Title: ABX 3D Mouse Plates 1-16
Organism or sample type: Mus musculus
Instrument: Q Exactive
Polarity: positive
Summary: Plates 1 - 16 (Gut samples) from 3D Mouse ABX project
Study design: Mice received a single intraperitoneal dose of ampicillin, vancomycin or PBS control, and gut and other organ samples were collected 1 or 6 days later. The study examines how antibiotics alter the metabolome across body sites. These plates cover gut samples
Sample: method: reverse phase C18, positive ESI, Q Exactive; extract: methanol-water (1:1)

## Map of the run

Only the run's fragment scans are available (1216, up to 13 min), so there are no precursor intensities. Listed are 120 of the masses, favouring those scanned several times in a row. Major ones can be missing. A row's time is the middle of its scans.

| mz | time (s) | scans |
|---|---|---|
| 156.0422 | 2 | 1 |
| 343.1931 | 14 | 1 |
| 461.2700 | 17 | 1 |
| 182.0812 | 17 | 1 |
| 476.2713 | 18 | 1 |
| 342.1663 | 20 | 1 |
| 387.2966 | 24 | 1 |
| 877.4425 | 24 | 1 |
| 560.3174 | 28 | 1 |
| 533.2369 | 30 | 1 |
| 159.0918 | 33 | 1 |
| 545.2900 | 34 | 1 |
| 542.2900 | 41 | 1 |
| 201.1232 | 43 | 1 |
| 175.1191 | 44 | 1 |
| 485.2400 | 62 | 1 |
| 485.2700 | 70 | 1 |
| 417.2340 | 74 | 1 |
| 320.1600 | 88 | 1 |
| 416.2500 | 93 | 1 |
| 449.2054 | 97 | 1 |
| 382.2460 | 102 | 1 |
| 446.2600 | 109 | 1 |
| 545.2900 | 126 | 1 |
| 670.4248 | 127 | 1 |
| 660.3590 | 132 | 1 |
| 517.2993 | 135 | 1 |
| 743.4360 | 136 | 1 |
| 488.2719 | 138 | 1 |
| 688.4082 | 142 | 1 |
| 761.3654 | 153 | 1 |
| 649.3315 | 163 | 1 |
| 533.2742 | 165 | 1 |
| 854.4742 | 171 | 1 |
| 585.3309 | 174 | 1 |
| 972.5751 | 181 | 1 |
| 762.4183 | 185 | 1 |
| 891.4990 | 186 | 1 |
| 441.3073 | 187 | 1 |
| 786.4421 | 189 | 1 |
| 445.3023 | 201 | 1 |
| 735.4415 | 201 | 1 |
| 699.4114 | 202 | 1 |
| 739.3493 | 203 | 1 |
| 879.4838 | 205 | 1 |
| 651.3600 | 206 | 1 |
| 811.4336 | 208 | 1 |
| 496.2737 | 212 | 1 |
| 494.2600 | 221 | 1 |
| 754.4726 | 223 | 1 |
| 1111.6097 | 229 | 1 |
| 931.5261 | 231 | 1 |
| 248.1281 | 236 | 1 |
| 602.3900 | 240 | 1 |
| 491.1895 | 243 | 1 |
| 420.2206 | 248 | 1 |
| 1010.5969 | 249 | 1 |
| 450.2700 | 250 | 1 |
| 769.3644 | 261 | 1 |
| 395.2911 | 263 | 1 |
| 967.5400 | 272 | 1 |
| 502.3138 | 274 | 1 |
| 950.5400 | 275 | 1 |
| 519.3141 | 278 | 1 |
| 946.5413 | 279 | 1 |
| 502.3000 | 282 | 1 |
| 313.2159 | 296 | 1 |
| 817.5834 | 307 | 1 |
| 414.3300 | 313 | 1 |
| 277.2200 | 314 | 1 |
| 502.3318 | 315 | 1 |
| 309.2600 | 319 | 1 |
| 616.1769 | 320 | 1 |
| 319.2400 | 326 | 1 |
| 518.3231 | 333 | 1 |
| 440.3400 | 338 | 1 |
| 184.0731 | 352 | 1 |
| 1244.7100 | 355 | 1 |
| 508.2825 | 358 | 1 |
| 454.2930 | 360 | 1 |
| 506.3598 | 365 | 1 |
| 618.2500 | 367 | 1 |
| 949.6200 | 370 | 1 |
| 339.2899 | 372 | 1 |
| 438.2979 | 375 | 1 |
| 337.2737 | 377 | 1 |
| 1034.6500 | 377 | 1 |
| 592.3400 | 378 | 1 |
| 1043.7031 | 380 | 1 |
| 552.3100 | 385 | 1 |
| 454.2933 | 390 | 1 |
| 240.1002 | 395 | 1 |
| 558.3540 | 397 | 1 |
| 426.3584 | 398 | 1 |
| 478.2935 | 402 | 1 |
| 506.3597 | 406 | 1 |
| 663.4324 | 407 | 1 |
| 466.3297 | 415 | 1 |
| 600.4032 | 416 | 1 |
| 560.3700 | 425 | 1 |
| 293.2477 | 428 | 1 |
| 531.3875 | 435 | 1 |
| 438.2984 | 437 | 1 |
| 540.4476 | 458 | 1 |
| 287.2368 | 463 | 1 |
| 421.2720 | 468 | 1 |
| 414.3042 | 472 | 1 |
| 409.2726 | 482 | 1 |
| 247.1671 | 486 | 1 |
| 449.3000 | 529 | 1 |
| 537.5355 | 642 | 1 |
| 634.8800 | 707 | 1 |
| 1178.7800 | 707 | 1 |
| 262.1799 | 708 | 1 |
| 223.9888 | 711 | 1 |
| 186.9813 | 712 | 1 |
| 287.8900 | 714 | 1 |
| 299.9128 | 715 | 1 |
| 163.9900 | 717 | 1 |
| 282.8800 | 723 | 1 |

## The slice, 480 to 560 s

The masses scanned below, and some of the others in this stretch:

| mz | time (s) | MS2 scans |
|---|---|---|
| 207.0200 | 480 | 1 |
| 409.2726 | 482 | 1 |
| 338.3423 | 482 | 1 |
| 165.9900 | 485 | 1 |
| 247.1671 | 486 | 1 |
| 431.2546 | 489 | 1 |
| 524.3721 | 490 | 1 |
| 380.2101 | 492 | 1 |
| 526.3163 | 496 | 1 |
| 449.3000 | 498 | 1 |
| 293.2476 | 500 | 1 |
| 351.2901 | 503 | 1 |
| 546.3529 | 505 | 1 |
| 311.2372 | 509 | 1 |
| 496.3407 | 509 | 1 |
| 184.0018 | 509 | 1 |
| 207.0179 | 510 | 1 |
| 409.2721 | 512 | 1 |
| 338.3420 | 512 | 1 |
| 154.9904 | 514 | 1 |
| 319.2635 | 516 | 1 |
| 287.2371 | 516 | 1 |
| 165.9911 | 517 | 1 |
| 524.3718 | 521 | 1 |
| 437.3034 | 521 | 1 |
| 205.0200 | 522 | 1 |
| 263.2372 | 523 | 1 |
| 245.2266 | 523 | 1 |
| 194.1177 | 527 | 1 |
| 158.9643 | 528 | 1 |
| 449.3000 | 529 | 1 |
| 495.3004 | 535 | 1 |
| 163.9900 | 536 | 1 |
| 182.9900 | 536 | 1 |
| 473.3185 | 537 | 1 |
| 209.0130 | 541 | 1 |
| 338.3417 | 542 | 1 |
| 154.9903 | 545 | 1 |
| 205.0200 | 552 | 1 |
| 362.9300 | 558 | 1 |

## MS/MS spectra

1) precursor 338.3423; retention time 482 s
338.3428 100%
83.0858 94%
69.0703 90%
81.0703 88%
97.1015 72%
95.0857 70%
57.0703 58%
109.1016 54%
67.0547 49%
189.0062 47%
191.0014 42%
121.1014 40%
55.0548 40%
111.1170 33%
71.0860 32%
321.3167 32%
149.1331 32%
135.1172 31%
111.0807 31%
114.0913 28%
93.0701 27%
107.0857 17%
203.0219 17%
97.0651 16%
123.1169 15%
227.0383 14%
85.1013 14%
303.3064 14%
C22H43NO, [M+H]+: FA 22:1 amide or an isomer (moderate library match). The chain is known only by its carbons and double bonds.
Peak formulas, by exact mass: 338.3428 C22H44NO+ precursor; 149.1331 C11H17+; 135.1172 C10H15+; 123.1169 C9H15+; 121.1014 C9H13+; 114.0913 C6H12NO+; 111.1170 C8H15+; 111.0807 C7H11O+; 109.1016 C8H13+; 107.0857 C8H11+; 97.1015 C7H13+; 97.0651 C6H9O+; 95.0857 C7H11+; 93.0701 C7H9+; 85.1013 C6H13+; 83.0858 C6H11+; 81.0703 C6H9+; 71.0860 C5H11+; 69.0703 C5H9+; 67.0547 C5H7+; 57.0703 C4H9+; 55.0548 C4H7+

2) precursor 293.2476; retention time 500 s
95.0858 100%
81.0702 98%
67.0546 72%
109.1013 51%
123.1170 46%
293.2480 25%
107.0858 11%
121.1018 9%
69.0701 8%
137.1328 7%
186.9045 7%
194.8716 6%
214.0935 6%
The ion is C19H33O2+. (p = 1.00).
Peak formulas, by exact mass: 293.2480 C19H33O2+ precursor; 137.1328 C10H17+ (C9H16O2 lost); 123.1170 C9H15+ (C10H18O2 lost); 121.1018 C9H13+ (C10H20O2 lost); 109.1013 C8H13+ (C11H20O2 lost); 107.0858 C8H11+ (C11H22O2 lost); 95.0858 C7H11+ (C12H22O2 lost); 81.0702 C6H9+; 69.0701 C5H9+; 67.0546 C5H7+

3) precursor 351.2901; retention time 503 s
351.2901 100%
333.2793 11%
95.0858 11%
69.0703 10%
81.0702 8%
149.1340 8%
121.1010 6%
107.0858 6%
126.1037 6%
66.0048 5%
The ion is C22H39O3+. (p = 0.99).
Peak formulas, by exact mass: 351.2901 C22H39O3+ precursor; 333.2793 C22H37O2+ (H2O lost); 121.1010 C9H13+; 107.0858 C8H11+; 95.0858 C7H11+; 81.0702 C6H9+; 69.0703 C5H9+

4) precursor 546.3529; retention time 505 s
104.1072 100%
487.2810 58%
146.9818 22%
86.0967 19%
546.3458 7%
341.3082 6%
LPC 18:0, C26H54NO7P, [M+Na]+ (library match). Compound class: lysophosphatidylcholine.
Peak formulas, by exact mass: 487.2810 C23H45NaO7P+ (C3H9N lost); 146.9818 C2H5NaO4P+; 104.1072 C5H14NO+; 86.0967 C5H12N+

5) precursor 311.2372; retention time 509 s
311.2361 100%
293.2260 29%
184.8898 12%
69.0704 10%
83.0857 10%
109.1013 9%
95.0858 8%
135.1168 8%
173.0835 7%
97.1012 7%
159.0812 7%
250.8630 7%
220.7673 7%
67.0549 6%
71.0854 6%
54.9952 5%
The ion is C22H31O+. (p = 0.96).
Peak formulas, by exact mass: 311.2361 C22H31O+ precursor; 293.2260 C22H29+ (H2O lost); 159.0812 C11H11O+ (C11H20 lost); 135.1168 C10H15+ (C12H16O lost); 109.1013 C8H13+; 97.1012 C7H13+; 95.0858 C7H11+; 83.0857 C6H11+; 71.0854 C5H11+; 69.0704 C5H9+; 67.0549 C5H7+

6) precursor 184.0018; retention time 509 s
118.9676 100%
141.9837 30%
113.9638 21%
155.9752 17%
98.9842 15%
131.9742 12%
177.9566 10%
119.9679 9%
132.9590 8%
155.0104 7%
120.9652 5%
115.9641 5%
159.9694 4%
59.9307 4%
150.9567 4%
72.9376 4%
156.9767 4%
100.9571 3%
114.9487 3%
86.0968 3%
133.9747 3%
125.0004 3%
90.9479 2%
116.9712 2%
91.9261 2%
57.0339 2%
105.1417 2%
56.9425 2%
Reads as inorganic or metal-containing ion. (p = 0.80)

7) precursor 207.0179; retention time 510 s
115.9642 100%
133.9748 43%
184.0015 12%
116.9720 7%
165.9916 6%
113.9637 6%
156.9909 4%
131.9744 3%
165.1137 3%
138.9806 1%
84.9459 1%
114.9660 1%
Reads as inorganic or metal-containing ion. A better scan would help confirm this. (p = 0.78)

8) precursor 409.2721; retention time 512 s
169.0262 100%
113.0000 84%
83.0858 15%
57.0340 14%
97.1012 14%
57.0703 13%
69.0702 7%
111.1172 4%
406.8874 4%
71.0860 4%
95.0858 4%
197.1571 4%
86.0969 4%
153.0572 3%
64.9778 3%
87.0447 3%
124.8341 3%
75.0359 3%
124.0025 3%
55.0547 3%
C20H42O6P+; most likely C20H41O6P as [M+H]+. No structure assigned. (p = 0.89).
Peak formulas, by exact mass: 169.0262 C4H10O5P+; 113.0000 CH6O4P+; 111.1172 C8H15+; 97.1012 C7H13+; 83.0858 C6H11+; 71.0860 C5H11+; 69.0702 C5H9+; 57.0703 C4H9+; 57.0340 C3H5O+
Candidates for C20H41O6P [M+H]+, with the chance of each: CCCCCCCCCCCCCCCC1OCC(COP(=O)(O)OC)O1 (in silico), p=19%; none of these, p=81%

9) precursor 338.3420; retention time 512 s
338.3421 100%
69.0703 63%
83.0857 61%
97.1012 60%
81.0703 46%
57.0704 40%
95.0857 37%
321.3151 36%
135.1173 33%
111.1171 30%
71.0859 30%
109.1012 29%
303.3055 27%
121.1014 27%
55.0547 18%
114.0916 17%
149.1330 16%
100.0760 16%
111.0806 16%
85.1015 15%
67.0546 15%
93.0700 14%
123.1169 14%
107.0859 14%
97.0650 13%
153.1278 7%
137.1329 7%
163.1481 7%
C22H43NO, seen as [M+H]+: FA 22:1 amide. Belongs to fatty acid amide.
Peak formulas, by exact mass: 338.3421 C22H44NO+ precursor; 321.3151 C22H41O+ (NH3 lost); 303.3055 C22H39+ (H2O + NH3 lost); 163.1481 C12H19+; 149.1330 C11H17+; 137.1329 C10H17+; 135.1173 C10H15+; 123.1169 C9H15+; 121.1014 C9H13+; 114.0916 C6H12NO+; 111.1171 C8H15+; 111.0806 C7H11O+; 109.1012 C8H13+; 107.0859 C8H11+; 100.0760 C5H10NO+; 97.1012 C7H13+; 97.0650 C6H9O+; 95.0857 C7H11+; 93.0700 C7H9+; 85.1015 C6H13+; 83.0857 C6H11+; 81.0703 C6H9+; 71.0859 C5H11+; 69.0703 C5H9+; 67.0546 C5H7+; 57.0704 C4H9+; 55.0547 C4H7+

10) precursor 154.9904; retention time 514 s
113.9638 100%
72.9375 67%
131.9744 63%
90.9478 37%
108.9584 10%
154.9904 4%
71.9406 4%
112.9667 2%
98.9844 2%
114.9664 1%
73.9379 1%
Reads as inorganic or metal-containing ion. (p = 0.80)

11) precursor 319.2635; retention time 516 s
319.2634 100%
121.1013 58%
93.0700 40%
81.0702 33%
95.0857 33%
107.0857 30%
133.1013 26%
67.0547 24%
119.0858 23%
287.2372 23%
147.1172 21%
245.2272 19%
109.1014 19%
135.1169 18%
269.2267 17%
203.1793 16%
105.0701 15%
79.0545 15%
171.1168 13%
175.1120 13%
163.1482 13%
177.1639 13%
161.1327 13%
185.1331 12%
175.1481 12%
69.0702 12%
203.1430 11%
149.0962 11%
A weak lead: FA 20:3;O methyl ester, C21H36O3, [M+H-H2O]+. (p = 0.74).
Peak formulas, by exact mass: 319.2634 C21H35O2+ precursor; 287.2372 C20H31O+ (CH4O lost); 269.2267 C20H29+; 245.2272 C18H29+ (C3H6O2 lost); 203.1793 C15H23+ (C6H12O2 lost); 203.1430 C14H19O+ (C7H16O lost); 177.1639 C13H21+ (C8H14O2 lost); 175.1481 C13H19+ (C8H16O2 lost); 175.1120 C12H15O+ (C9H20O lost); 171.1168 C13H15+; 163.1482 C12H19+ (C9H16O2 lost); 161.1327 C12H17+ (C9H18O2 lost); 149.0962 C10H13O+ (C11H22O lost); 147.1172 C11H15+ (C10H20O2 lost); 135.1169 C10H15+ (C11H20O2 lost); 133.1013 C10H13+ (C11H22O2 lost); 121.1013 C9H13+ (C12H22O2 lost); 119.0858 C9H11+; 109.1014 C8H13+; 107.0857 C8H11+; 105.0701 C8H9+; 95.0857 C7H11+; 93.0700 C7H9+; 81.0702 C6H9+; 79.0545 C6H7+; 69.0702 C5H9+; 67.0547 C5H7+

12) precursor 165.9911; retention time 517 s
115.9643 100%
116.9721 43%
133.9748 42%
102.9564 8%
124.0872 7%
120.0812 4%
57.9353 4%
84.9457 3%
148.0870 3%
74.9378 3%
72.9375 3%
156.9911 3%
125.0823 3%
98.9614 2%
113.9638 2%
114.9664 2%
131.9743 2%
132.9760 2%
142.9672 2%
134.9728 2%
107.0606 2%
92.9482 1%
Reads as inorganic or metal-containing ion. (p = 0.80)

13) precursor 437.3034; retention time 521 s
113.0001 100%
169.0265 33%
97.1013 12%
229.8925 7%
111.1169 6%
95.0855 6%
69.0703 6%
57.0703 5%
C22H46O6P+; most likely C22H45O6P as [M+H]+. No structure assigned. A better scan would help confirm this. (p = 0.76).
Peak formulas, by exact mass: 169.0265 C4H10O5P+; 113.0001 CH6O4P+; 111.1169 C8H15+; 97.1013 C7H13+; 95.0855 C7H11+; 69.0703 C5H9+; 57.0703 C4H9+
Candidates for C22H45O6P [M+H]+, with the chance of each: CCCCCCCCC=CCCCCCCCCOCC(O)COP(=O)(O)OC (in silico), p=13%; none of these, p=87%

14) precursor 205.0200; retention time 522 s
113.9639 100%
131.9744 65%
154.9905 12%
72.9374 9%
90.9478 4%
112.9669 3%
Reads as inorganic or metal-containing ion. (p = 0.80)

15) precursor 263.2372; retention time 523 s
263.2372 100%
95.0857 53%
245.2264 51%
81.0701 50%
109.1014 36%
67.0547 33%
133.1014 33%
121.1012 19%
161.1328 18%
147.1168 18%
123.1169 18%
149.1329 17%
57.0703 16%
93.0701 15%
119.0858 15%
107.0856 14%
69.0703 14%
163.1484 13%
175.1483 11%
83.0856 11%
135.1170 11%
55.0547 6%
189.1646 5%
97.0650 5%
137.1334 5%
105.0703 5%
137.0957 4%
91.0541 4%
The ion is C18H31O+. (p = 1.00). Class: Fatty Acyls.
Peak formulas, by exact mass: 263.2372 C18H31O+ precursor; 245.2264 C18H29+ (H2O lost); 189.1646 C14H21+ (C4H10O lost); 175.1483 C13H19+ (C5H12O lost); 163.1484 C12H19+ (C6H12O lost); 161.1328 C12H17+ (C6H14O lost); 149.1329 C11H17+ (C7H14O lost); 147.1168 C11H15+ (C7H16O lost); 137.1334 C10H17+ (C8H14O lost); 137.0957 C9H13O+ (C9H18 lost); 135.1170 C10H15+ (C8H16O lost); 133.1014 C10H13+ (C8H18O lost); 123.1169 C9H15+ (C9H16O lost); 121.1012 C9H13+ (C9H18O lost); 119.0858 C9H11+ (C9H20O lost); 109.1014 C8H13+ (C10H18O lost); 107.0856 C8H11+ (C10H20O lost); 105.0703 C8H9+ (C10H22O lost); 97.0650 C6H9O+ (C12H22 lost); 95.0857 C7H11+ (C11H20O lost); 93.0701 C7H9+ (C11H22O lost); 91.0541 C7H7+ (C11H24O lost); 83.0856 C6H11+ (C12H20O lost); 81.0701 C6H9+ (C12H22O lost); 69.0703 C5H9+ (C13H22O lost); 67.0547 C5H7+ (C13H24O lost); 57.0703 C4H9+; 55.0547 C4H7+

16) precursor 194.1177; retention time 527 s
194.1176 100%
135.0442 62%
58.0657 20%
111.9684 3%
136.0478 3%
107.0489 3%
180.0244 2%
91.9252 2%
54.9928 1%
Tentatively (4-carboxyphenyl)methyl-trimethylazanium, C[N+](C)(C)Cc1ccc(C(=O)O)cc1 (C11H16NO2, [M]+). (p = 0.58).
Peak formulas, by exact mass: 194.1176 C11H16NO2+ precursor; 135.0442 C8H7O2+ (C3H9N lost); 107.0489 C7H7O+ (C4H9NO lost); 58.0657 C3H8N+ (C8H8O2 lost)
Candidates for C11H16NO2 [M]+, with the chance of each: (4-carboxyphenyl)methyl-trimethylazanium, C[N+](C)(C)Cc1ccc(C(=O)O)cc1, p=58%; (3-carboxyphenyl)methyl-trimethylazanium, C[N+](C)(C)Cc1cccc(C(=O)O)c1, p=6%; none of these, p=36%

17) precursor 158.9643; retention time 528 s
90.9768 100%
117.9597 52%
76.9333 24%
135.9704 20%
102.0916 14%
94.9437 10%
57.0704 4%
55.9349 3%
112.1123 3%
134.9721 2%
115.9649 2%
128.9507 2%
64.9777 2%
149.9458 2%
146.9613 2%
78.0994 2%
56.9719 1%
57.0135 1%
Reads as salt cluster ion. (p = 0.80)

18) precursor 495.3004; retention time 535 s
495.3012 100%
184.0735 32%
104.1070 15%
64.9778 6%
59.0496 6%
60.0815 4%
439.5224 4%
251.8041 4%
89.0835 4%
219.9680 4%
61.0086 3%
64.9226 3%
Low-mass fragments fit 104.1070 C5H14NO+, 60.0815 C3H10N+, 59.0496 C3H7O+. Often a marker: 104.1070 (choline); isomers are possible.

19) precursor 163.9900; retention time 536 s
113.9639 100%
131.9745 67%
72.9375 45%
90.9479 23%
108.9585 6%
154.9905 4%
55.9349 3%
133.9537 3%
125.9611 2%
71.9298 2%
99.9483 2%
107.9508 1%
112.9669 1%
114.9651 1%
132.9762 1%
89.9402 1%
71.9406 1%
Reads as inorganic or metal-containing ion. (p = 0.80)

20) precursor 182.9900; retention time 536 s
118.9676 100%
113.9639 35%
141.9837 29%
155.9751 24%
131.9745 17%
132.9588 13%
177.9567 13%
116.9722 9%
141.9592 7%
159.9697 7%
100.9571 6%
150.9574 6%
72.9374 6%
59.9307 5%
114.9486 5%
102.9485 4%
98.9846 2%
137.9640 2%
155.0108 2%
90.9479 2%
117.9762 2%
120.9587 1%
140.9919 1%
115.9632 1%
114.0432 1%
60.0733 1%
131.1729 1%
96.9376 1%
Reads as inorganic or metal-containing ion. (p = 0.80)

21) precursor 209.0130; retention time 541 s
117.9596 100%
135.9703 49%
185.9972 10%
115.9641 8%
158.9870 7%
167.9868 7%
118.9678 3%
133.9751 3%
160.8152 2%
Reads as inorganic or metal-containing ion. (p = 0.80)

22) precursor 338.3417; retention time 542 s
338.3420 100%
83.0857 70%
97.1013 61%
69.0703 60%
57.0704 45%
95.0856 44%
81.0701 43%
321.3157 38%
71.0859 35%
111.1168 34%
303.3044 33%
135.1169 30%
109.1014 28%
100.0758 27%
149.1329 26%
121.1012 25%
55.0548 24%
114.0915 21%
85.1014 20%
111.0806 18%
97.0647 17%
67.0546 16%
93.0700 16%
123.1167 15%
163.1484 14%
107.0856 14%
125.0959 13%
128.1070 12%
C22H44NO+; most likely C22H43NO as [M+H]+. No structure assigned. (p = 0.95). Class: Fatty Acyls.
Peak formulas, by exact mass: 338.3420 C22H44NO+ precursor; 321.3157 C22H41O+ (NH3 lost); 303.3044 C22H39+ (H2O + NH3 lost); 163.1484 C12H19+; 149.1329 C11H17+; 135.1169 C10H15+; 128.1070 C7H14NO+; 125.0959 C8H13O+; 123.1167 C9H15+; 121.1012 C9H13+; 114.0915 C6H12NO+; 111.1168 C8H15+; 111.0806 C7H11O+; 109.1014 C8H13+; 107.0856 C8H11+; 100.0758 C5H10NO+; 97.1013 C7H13+; 97.0647 C6H9O+; 95.0856 C7H11+; 93.0700 C7H9+; 85.1014 C6H13+; 83.0857 C6H11+; 81.0701 C6H9+; 71.0859 C5H11+; 69.0703 C5H9+; 67.0546 C5H7+; 57.0704 C4H9+; 55.0548 C4H7+

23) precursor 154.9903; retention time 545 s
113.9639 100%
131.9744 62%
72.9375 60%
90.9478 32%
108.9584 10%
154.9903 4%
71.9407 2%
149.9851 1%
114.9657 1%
Reads as inorganic or metal-containing ion. (p = 0.80)

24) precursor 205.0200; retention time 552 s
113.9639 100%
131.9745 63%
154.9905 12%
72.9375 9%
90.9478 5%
Reads as inorganic or metal-containing ion. (p = 0.80)

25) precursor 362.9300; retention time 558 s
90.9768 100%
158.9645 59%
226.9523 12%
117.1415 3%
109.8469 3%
Reads as salt cluster ion. (p = 0.97)

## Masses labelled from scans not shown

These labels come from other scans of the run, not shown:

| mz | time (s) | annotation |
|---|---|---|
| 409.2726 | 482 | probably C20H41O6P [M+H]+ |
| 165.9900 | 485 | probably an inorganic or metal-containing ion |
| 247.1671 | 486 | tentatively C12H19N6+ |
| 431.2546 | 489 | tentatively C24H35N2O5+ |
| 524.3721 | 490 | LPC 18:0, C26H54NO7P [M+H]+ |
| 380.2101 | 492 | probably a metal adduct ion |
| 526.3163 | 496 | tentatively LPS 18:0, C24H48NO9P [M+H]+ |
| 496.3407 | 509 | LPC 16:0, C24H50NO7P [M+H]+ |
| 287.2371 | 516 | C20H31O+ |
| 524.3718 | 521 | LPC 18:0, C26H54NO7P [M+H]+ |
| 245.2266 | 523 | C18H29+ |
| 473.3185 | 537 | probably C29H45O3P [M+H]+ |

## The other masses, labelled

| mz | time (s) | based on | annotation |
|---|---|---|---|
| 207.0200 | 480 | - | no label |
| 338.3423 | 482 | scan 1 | tentatively FA 22:1 amide or an isomer, C22H43NO [M+H]+, usually a lab contaminant |
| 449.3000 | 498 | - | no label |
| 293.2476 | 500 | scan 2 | C19H33O2+ |
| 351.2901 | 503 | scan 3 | C22H39O3+ |
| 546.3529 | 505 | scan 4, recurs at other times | putatively LPC 18:0, C26H54NO7P [M+Na]+ (perhaps background, or a peak's tail) |
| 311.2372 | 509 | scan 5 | C22H31O+ |
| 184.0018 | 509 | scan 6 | probably an inorganic or metal-containing ion |
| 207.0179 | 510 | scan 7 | probably an inorganic or metal-containing ion |
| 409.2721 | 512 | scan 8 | probably C20H41O6P [M+H]+ |
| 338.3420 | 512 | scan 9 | putatively FA 22:1 amide, C22H43NO [M+H]+, usually a lab contaminant |
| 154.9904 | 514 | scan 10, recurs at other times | probably an inorganic or metal-containing ion (perhaps background, or a peak's tail) |
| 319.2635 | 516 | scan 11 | tentatively FA 20:3;O methyl ester, C21H36O3 [M+H-H2O]+ |
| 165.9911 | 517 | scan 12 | probably an inorganic or metal-containing ion |
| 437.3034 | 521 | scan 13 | probably C22H45O6P [M+H]+ |
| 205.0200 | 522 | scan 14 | probably an inorganic or metal-containing ion |
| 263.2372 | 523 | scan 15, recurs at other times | C18H31O+ (perhaps background, or a peak's tail) |
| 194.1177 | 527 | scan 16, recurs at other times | tentatively (4-carboxyphenyl)methyl-trimethylazanium, C11H16NO2 [M]+, usually a lab contaminant (perhaps background, or a peak's tail) |
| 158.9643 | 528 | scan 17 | probably a salt cluster ion |
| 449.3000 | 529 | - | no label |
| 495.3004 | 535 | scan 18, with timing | probably [M+Na]+ of the molecule that gives 473.3185 (C29H45O3P) |
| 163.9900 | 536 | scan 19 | probably an inorganic or metal-containing ion |
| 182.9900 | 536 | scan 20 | probably an inorganic or metal-containing ion |
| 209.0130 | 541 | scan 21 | probably an inorganic or metal-containing ion |
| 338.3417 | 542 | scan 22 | probably C22H43NO [M+H]+ |
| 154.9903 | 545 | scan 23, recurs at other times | probably an inorganic or metal-containing ion (perhaps background, or a peak's tail) |
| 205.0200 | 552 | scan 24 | probably an inorganic or metal-containing ion |
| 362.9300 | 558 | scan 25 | probably a salt cluster ion |

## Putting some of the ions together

- At 537 s, 2 masses probably come from one molecule, C29H45O3P: 473.3185 [M+H]+ and 495.3004 [M+Na]+.